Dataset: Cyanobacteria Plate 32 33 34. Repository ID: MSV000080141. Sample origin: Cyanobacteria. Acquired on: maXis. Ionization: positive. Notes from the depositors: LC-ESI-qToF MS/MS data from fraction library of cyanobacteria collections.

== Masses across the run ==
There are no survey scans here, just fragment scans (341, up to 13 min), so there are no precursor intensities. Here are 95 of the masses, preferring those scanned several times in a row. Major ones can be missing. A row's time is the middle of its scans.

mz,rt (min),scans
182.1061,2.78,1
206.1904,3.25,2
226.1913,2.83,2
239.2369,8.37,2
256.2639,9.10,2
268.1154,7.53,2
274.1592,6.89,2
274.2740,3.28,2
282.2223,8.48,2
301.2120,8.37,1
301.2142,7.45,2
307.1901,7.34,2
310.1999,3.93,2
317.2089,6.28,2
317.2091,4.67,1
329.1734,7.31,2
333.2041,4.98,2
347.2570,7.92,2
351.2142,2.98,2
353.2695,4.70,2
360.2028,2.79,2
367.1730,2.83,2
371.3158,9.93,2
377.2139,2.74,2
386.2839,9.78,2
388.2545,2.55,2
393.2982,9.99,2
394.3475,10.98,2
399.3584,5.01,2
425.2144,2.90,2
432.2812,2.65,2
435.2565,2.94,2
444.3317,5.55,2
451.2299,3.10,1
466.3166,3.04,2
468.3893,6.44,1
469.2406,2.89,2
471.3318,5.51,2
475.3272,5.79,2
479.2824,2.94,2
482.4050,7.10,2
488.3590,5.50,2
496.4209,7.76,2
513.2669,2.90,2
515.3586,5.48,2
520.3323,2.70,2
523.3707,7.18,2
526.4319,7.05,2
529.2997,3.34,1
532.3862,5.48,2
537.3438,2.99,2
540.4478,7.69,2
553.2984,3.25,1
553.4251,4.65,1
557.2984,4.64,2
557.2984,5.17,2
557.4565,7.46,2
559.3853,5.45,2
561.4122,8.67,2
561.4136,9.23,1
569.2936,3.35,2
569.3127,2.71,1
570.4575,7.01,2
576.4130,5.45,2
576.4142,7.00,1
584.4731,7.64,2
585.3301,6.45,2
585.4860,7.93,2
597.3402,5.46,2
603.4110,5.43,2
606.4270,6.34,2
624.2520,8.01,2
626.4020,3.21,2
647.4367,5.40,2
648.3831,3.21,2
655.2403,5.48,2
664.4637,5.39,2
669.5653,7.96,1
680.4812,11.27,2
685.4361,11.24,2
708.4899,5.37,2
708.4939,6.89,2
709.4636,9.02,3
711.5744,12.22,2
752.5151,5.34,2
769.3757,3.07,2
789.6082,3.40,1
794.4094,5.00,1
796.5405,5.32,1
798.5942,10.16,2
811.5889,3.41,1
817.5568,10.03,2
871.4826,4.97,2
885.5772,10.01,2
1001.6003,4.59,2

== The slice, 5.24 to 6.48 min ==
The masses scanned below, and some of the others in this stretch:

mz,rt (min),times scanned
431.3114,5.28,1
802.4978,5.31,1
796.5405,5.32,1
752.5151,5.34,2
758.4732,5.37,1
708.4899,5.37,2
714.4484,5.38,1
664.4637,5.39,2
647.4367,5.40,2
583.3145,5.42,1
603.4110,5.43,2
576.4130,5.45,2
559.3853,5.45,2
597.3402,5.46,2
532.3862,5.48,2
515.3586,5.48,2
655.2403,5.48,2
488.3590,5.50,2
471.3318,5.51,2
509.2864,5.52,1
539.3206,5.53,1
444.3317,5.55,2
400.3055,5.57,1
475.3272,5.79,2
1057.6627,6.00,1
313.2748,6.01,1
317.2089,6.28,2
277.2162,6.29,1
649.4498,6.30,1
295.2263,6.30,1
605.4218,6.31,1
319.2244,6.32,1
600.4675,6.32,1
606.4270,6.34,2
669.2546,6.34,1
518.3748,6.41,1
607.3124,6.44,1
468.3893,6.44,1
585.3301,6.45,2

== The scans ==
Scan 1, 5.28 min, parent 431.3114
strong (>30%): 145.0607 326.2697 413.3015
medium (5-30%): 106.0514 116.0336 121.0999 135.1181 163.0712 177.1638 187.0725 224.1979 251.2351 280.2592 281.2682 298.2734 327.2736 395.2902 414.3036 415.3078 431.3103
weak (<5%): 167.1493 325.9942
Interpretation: Likely formula C22H42N2O6 ([M+H]+, ion C22H43N2O6+). (p = 0.99).
Peaks: 431.3103 C22H43N2O6+ precursor; 413.3015 C22H41N2O5+; 395.2902 C22H39N2O4+; 326.2697 C19H36NO3+; 298.2734 C18H36NO2+; 251.2351 C17H31O+; 187.0725 C7H11N2O4+; 177.1638 C13H21+; 163.0712 C5H11N2O4+; 145.0607 C5H9N2O3+; 116.0336 C4H6NO3+; 106.0514 C6H6N2+•
Ranked candidates for C22H42N2O6 [M+H]+: N-3-hydroxy-13-methyl-hexadecanoyl glycyl-serine, CC(C)CCCCCCCCCCCC(O)CC(=O)NCC(=O)NC(CO)C(=O)O: 0.46; CCCCCCCCCCCCCCC(O)CC(=O)NCC(=O)NC(CO)C(=O)O (in silico): 0.04; not listed: 0.50

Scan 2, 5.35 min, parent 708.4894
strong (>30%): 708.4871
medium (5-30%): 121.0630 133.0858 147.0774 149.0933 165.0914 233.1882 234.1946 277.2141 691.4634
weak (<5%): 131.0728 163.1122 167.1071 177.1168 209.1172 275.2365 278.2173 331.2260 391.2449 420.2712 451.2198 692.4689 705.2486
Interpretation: Likely formula C36H66O12 ([M+NH4]+, ion C36H70NO12+).

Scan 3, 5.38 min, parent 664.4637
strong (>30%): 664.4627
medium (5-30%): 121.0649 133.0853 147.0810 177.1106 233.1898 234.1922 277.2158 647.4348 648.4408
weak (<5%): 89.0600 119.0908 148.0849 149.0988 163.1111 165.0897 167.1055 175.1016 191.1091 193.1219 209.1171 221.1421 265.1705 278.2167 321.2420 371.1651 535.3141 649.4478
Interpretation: Tentatively Oxtoxynol-10, CC(C)(C)CC(C)(C)c1ccc(OCCOCCOCCOCCOCCOCCOCCOCCOCCOCCO)cc1 (C34H62O11, [M+NH4]+). (p = 0.59).
Peaks: 664.4627 C34H66NO11+ precursor; 647.4348 C34H63O11+; 535.3141 C26H47O11+; 321.2420 C20H33O3+; 277.2158 C18H29O2+; 233.1898 C16H25O+; 209.1171 C12H17O3+; 193.1219 C12H17O2+; 167.1055 C10H15O2+; 163.1111 C11H15O+; 147.0810 C10H11O+; 133.0853 C6H13O3+; 121.0649 C8H9O+; 89.0600 C4H9O2+
Ranked candidates for C34H62O11 [M+NH4]+: Oxtoxynol-10, CC(C)(C)CC(C)(C)c1ccc(OCCOCCOCCOCCOCCOCCOCCOCCOCCOCCO)cc1: 0.59; CCCCCCCCc1ccc(OCCOCCOCCOCCOCCOCCOCCOCCOCCOCCO)cc1: 0.10; CCCCCC(C)(C)c1ccc(OCCOCCOCCOCCOCCOCCOCCOCCOCCOCCO)cc1: 0.04; not listed: 0.27

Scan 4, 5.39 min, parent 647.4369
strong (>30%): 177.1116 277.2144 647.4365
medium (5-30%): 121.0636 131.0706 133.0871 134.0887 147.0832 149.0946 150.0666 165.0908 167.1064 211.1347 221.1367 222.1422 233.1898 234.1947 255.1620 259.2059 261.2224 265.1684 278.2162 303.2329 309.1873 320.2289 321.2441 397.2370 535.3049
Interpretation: Appears at about the same time as scan 3, and together they fit one molecule, C34H62O11, as [M+NH4]+ there and [M+H]+ here. Tentatively Oxtoxynol-10, CC(C)(C)CC(C)(C)c1ccc(OCCOCCOCCOCCOCCOCCOCCOCCOCCOCCO)cc1 or a related isomer (C34H62O11, [M+H]+).

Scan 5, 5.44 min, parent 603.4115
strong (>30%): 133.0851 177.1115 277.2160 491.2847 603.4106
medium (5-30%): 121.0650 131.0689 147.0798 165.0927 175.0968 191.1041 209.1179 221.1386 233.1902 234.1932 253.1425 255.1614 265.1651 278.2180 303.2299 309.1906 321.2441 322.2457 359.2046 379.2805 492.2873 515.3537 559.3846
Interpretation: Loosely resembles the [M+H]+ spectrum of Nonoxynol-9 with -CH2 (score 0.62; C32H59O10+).

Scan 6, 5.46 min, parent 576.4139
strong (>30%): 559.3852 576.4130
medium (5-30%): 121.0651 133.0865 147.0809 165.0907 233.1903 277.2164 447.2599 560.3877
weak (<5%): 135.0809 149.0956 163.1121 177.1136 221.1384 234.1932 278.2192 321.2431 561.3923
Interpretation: Likely Anapoe-X-114, CC(C)(C)CC(C)(C)c1ccc(OCCOCCOCCOCCOCCOCCOCCOCCO)cc1 (C30H54O9, [M+NH4]+). (p = 0.73). Likely class: Benzene and substituted derivatives.
Peaks: 576.4130 C30H58NO9+ precursor; 559.3852 C30H55O9+; 447.2599 C22H39O9+; 277.2164 C18H29O2+; 233.1903 C16H25O+; 221.1384 C10H21O5+; 165.0907 C10H13O2+; 163.1121 C11H15O+; 149.0956 C10H13O+; 147.0809 C10H11O+; 133.0865 C6H13O3+; 121.0651 C8H9O+
Ranked candidates for C30H54O9 [M+NH4]+: Anapoe-X-114, CC(C)(C)CC(C)(C)c1ccc(OCCOCCOCCOCCOCCOCCOCCOCCO)cc1: 0.73; CCCCCCCCc1ccc(OCCOCCOCCOCCOCCOCCOCCOCCO)cc1: 0.04; not listed: 0.23

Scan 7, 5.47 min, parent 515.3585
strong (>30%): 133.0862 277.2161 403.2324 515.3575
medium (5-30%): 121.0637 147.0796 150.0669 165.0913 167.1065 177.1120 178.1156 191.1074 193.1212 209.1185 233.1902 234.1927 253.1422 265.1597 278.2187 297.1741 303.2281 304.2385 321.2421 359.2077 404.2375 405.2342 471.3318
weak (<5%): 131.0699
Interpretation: Tentatively CC(C)(C)CC(C)(C)c1ccc(OCCOCCOCCOCCOCCOCCOCCO)cc1 (C28H50O8, [M+H]+). (p = 0.62).
Peaks: 515.3575 C28H51O8+ precursor; 471.3318 C26H47O7+; 403.2324 C20H35O8+; 359.2077 C18H31O7+; 321.2421 C20H33O3+; 277.2161 C18H29O2+; 265.1597 C19H21O+; 253.1422 C14H21O4+; 233.1902 C16H25O+; 209.1185 C12H17O3+; 193.1212 C12H17O2+; 191.1074 C12H15O2+; 167.1065 C10H15O2+; 165.0913 C10H13O2+; 147.0796 C10H11O+; 131.0699 C6H11O3+; 121.0637 C8H9O+
Ranked candidates for C28H50O8 [M+H]+: CC(C)(C)CC(C)(C)c1ccc(OCCOCCOCCOCCOCCOCCOCCO)cc1: 0.62; not listed: 0.38

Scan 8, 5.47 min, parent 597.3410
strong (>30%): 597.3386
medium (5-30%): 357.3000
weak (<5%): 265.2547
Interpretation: Comes out with scan 6, and together they fit one molecule, C30H54O9, as [M+NH4]+ there and [M+K]+ here. That would make the ion C30H54KO9+.
Peaks: 597.3386 C30H54KO9+ precursor; 357.3000 C21H41O4+

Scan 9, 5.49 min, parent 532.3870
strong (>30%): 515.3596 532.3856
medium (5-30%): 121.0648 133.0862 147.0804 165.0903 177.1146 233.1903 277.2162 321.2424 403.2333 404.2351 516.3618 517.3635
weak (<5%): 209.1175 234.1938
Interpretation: Appears at about the same time as scan 7, and together they fit one molecule, C28H50O8, as [M+H]+ there and [M+NH4]+ here. Likely CC(C)(C)CC(C)(C)c1ccc(OCCOCCOCCOCCOCCOCCOCCO)cc1 (C28H50O8, [M+NH4]+). (p = 0.75). Likely class: Benzene and substituted derivatives.
Peaks: 532.3856 C28H54NO8+ precursor; 515.3596 C28H51O8+; 403.2333 C20H35O8+; 277.2162 C18H29O2+; 233.1903 C16H25O+; 165.0903 C10H13O2+; 147.0804 C10H11O+; 121.0648 C8H9O+
Ranked candidates for C28H50O8 [M+NH4]+: CC(C)(C)CC(C)(C)c1ccc(OCCOCCOCCOCCOCCOCCOCCO)cc1: 0.75; CCCCCC(C)(C)c1ccc(OCCOCCOCCOCCOCCOCCOCCO)cc1: 0.04; not listed: 0.21

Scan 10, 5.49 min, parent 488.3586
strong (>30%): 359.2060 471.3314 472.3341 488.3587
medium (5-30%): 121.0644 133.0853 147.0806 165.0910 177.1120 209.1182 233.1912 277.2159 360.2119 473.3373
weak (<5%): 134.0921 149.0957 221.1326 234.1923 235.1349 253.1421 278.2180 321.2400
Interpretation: Likely CC(C)(C)CC(C)(C)c1ccc(OCCOCCOCCOCCOCCOCCO)cc1 (C26H46O7, [M+NH4]+). (p = 0.75).
Peaks: 488.3587 C26H50NO7+ precursor; 471.3314 C26H47O7+; 359.2060 C18H31O7+; 253.1421 C14H21O4+; 233.1912 C16H25O+; 221.1326 C17H17+; 209.1182 C12H17O3+; 165.0910 C10H13O2+; 147.0806 C10H11O+; 121.0644 C8H9O+
Ranked candidates for C26H46O7 [M+NH4]+: CC(C)(C)CC(C)(C)c1ccc(OCCOCCOCCOCCOCCOCCO)cc1: 0.75; not listed: 0.25

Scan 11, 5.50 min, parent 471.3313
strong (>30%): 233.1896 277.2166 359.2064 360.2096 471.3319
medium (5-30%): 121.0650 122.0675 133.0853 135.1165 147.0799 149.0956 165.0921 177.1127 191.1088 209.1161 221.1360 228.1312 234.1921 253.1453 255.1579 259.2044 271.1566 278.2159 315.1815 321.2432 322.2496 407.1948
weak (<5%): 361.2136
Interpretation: Comes out with scan 10, and together they fit one molecule, C26H46O7, as [M+NH4]+ there and [M+H]+ here. Tentatively CC(C)(C)CC(C)(C)c1ccc(OCCOCCOCCOCCOCCOCCO)cc1 (C26H46O7, [M+H]+). (p = 0.60). Likely class: Benzene and substituted derivatives.
Peaks: 471.3319 C26H47O7+ precursor; 359.2064 C18H31O7+; 321.2432 C20H33O3+; 315.1815 C16H27O6+; 277.2166 C18H29O2+; 259.2044 C18H27O+; 255.1579 C14H23O4+; 233.1896 C16H25O+; 209.1161 C12H17O3+; 165.0921 C10H13O2+; 149.0956 C10H13O+; 147.0799 C10H11O+; 135.1165 C10H15+; 121.0650 C8H9O+
Ranked candidates for C26H46O7 [M+H]+: CC(C)(C)CC(C)(C)c1ccc(OCCOCCOCCOCCOCCOCCO)cc1: 0.60; not listed: 0.40

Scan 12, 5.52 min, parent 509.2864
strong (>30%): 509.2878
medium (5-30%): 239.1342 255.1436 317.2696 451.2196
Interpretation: Comes out with scan 10, and together they fit one molecule, C26H46O7, as [M+NH4]+ there and [M+K]+ here. So this ion is probably C26H46KO7+.

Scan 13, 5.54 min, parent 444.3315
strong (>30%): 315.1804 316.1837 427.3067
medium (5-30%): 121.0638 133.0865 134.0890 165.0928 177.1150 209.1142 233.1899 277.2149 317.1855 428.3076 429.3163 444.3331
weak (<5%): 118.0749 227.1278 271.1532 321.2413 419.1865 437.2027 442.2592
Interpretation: Ion formula probably C24H46NO6+. This scan alone may not settle the call. (p = 0.81).
Peaks: 444.3331 C24H46NO6+ precursor; 427.3067 C24H43O6+; 315.1804 C16H27O6+; 233.1899 C16H25O+; 227.1278 C12H19O4+; 121.0638 C8H9O+

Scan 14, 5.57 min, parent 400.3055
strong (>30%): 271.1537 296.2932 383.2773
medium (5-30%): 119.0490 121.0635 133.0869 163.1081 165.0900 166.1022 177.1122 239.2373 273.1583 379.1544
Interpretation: The ion is C22H42NO5+. (p = 1.00).
Peaks: 383.2773 C22H39O5+; 296.2932 C19H38NO+; 271.1537 C14H23O5+; 239.2373 C16H31O+; 165.0900 C10H13O2+; 119.0490 C8H7O+

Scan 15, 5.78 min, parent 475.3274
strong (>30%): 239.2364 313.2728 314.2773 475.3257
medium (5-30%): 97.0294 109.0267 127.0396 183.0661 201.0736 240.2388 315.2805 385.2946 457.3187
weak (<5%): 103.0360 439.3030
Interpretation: Mass differences fit C6H10O5 to 313.2728. By mass alone: 127.0396 C6H7O3+, 97.0294 C5H5O2+.

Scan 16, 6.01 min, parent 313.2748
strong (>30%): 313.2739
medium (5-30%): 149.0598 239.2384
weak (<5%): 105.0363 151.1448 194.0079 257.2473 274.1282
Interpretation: Ion formula probably C19H37O3+.

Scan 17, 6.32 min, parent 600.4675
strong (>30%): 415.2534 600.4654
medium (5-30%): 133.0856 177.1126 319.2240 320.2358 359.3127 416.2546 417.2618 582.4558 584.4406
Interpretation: Polidocanol, CCCCCCCCCCCCOCCOCCOCCOCCOCCOCCOCCOCCOCCO or a close isomer (C30H62O10, [M+NH4]+). (p = 0.97).
Peaks: 600.4654 C30H66NO10+ precursor; 584.4406 C29H62NO10+; 582.4558 C30H64NO9+; 415.2534 C18H39O10+; 320.2358 C23H30N+; 177.1126 C8H17O4+; 133.0856 C6H13O3+

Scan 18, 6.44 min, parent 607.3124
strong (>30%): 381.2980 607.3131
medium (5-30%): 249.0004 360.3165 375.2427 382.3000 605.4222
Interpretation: The ion is C27H52NaO11S+. This ion alone may not settle the call.

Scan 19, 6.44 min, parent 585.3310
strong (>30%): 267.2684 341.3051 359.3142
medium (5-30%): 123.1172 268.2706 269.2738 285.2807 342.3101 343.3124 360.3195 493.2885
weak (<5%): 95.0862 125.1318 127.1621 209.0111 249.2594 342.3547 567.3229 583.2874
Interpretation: Likely the lipid SQMG 18:0 (C27H52O11S, [M+H]+). (p = 0.76).
Peaks: 567.3229 C27H51O10S+; 359.3142 C21H43O4+; 341.3051 C21H41O3+; 267.2684 C18H35O+; 209.0111 C6H9O6S+; 123.1172 C9H15+; 95.0862 C7H11+

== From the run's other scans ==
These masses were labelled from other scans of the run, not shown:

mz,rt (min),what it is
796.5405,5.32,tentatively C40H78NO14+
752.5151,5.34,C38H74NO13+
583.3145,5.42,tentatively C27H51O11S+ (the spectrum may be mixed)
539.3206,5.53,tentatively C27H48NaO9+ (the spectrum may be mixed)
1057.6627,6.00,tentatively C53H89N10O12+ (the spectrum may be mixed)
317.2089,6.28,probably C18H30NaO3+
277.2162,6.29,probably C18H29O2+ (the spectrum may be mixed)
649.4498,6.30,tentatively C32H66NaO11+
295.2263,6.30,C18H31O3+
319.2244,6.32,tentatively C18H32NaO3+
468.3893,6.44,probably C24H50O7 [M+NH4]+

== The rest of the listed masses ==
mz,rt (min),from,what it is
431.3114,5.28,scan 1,probably C22H42N2O6 [M+H]+
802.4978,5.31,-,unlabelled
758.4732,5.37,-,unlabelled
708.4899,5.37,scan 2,probably C36H66O12 [M+NH4]+
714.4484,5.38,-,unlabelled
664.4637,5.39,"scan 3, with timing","probably [M+NH4]+ of the molecule that gives 647.4367 (tentatively Oxtoxynol-10 or an isomer), usually a lab contaminant"
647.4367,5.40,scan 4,"tentatively Oxtoxynol-10 or an isomer, C34H62O11 [M+H]+, usually a lab contaminant"
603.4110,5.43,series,"probably an ethoxylated polymer, in a series with steps of C2H4O"
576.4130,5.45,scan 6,"likely Anapoe-X-114, C30H54O9 [M+NH4]+, usually a lab contaminant"
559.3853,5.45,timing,"probably [M+H]+ of the molecule that gives 576.4130 (likely Anapoe-X-114), usually a lab contaminant"
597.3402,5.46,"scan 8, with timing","probably [M+K]+ of the molecule that gives 576.4130 (likely Anapoe-X-114), usually a lab contaminant"
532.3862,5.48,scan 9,"likely CC(C)(C)CC(C)(C)c1ccc(OCCOCCOCCOCCOCCOCCOCCO)cc1, C28H50O8 [M+NH4]+, usually a lab contaminant"
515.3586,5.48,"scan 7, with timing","probably [M+H]+ of the molecule that gives 532.3862 (C28H50O8), usually a lab contaminant"
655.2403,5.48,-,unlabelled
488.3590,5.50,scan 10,"likely CC(C)(C)CC(C)(C)c1ccc(OCCOCCOCCOCCOCCOCCO)cc1, C26H46O7 [M+NH4]+, usually a lab contaminant"
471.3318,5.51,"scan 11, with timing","probably [M+H]+ of the molecule that gives 488.3590 (C26H46O7), usually a lab contaminant"
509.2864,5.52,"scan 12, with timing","probably [M+K]+ of the molecule that gives 488.3590 (C26H46O7), usually a lab contaminant"
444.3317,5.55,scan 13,"tentatively C24H46NO6+, in a PEG-type series, so probably a contaminant"
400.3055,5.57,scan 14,"C22H42NO5+, in a PEG-type series, so probably a contaminant"
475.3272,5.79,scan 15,unlabelled
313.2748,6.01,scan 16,tentatively C19H37O3+
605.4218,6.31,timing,"probably [M+Na]+ of the molecule that gives 600.4675 (Polidocanol or an isomer), usually a lab contaminant"
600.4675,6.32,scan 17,"Polidocanol or an isomer, C30H62O10 [M+NH4]+, usually a lab contaminant"
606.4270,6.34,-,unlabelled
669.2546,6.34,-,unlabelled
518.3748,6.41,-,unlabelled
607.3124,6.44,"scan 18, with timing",probably [M+Na]+ of the molecule that gives 585.3301 (likely SQMG 18:0)
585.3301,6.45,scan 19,"likely SQMG 18:0, C27H52O11S [M+H]+"

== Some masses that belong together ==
- At 5.40 min, 2 masses probably come from one molecule, tentatively Oxtoxynol-10 or an isomer (C34H62O11), usually a lab contaminant: 647.4367 [M+H]+ and 664.4637 [M+NH4]+.
- At 5.45 min, 3 masses probably come from one molecule, likely Anapoe-X-114 (C30H54O9), usually a lab contaminant: 576.4130 [M+NH4]+, 559.3853 [M+H]+ and 597.3402 [M+K]+.
- At 5.48 min, 2 masses probably come from one molecule, likely CC(C)(C)CC(C)(C)c1ccc(OCCOCCOCCOCCOCCOCCOCCO)cc1 (C28H50O8), usually a lab contaminant: 532.3862 [M+NH4]+ and 515.3586 [M+H]+.
- At 5.50 min, 3 masses probably come from one molecule, likely CC(C)(C)CC(C)(C)c1ccc(OCCOCCOCCOCCOCCOCCO)cc1 (C26H46O7), usually a lab contaminant: 488.3590 [M+NH4]+, 471.3318 [M+H]+ and 509.2864 [M+K]+.
- At 6.32 min, 2 masses probably come from one molecule, Polidocanol or an isomer (C30H62O10), usually a lab contaminant: 600.4675 [M+NH4]+ and 605.4218 [M+Na]+.
- At 6.45 min, 2 masses probably come from one molecule, likely SQMG 18:0 (C27H52O11S): 585.3301 [M+H]+ and 607.3124 [M+Na]+.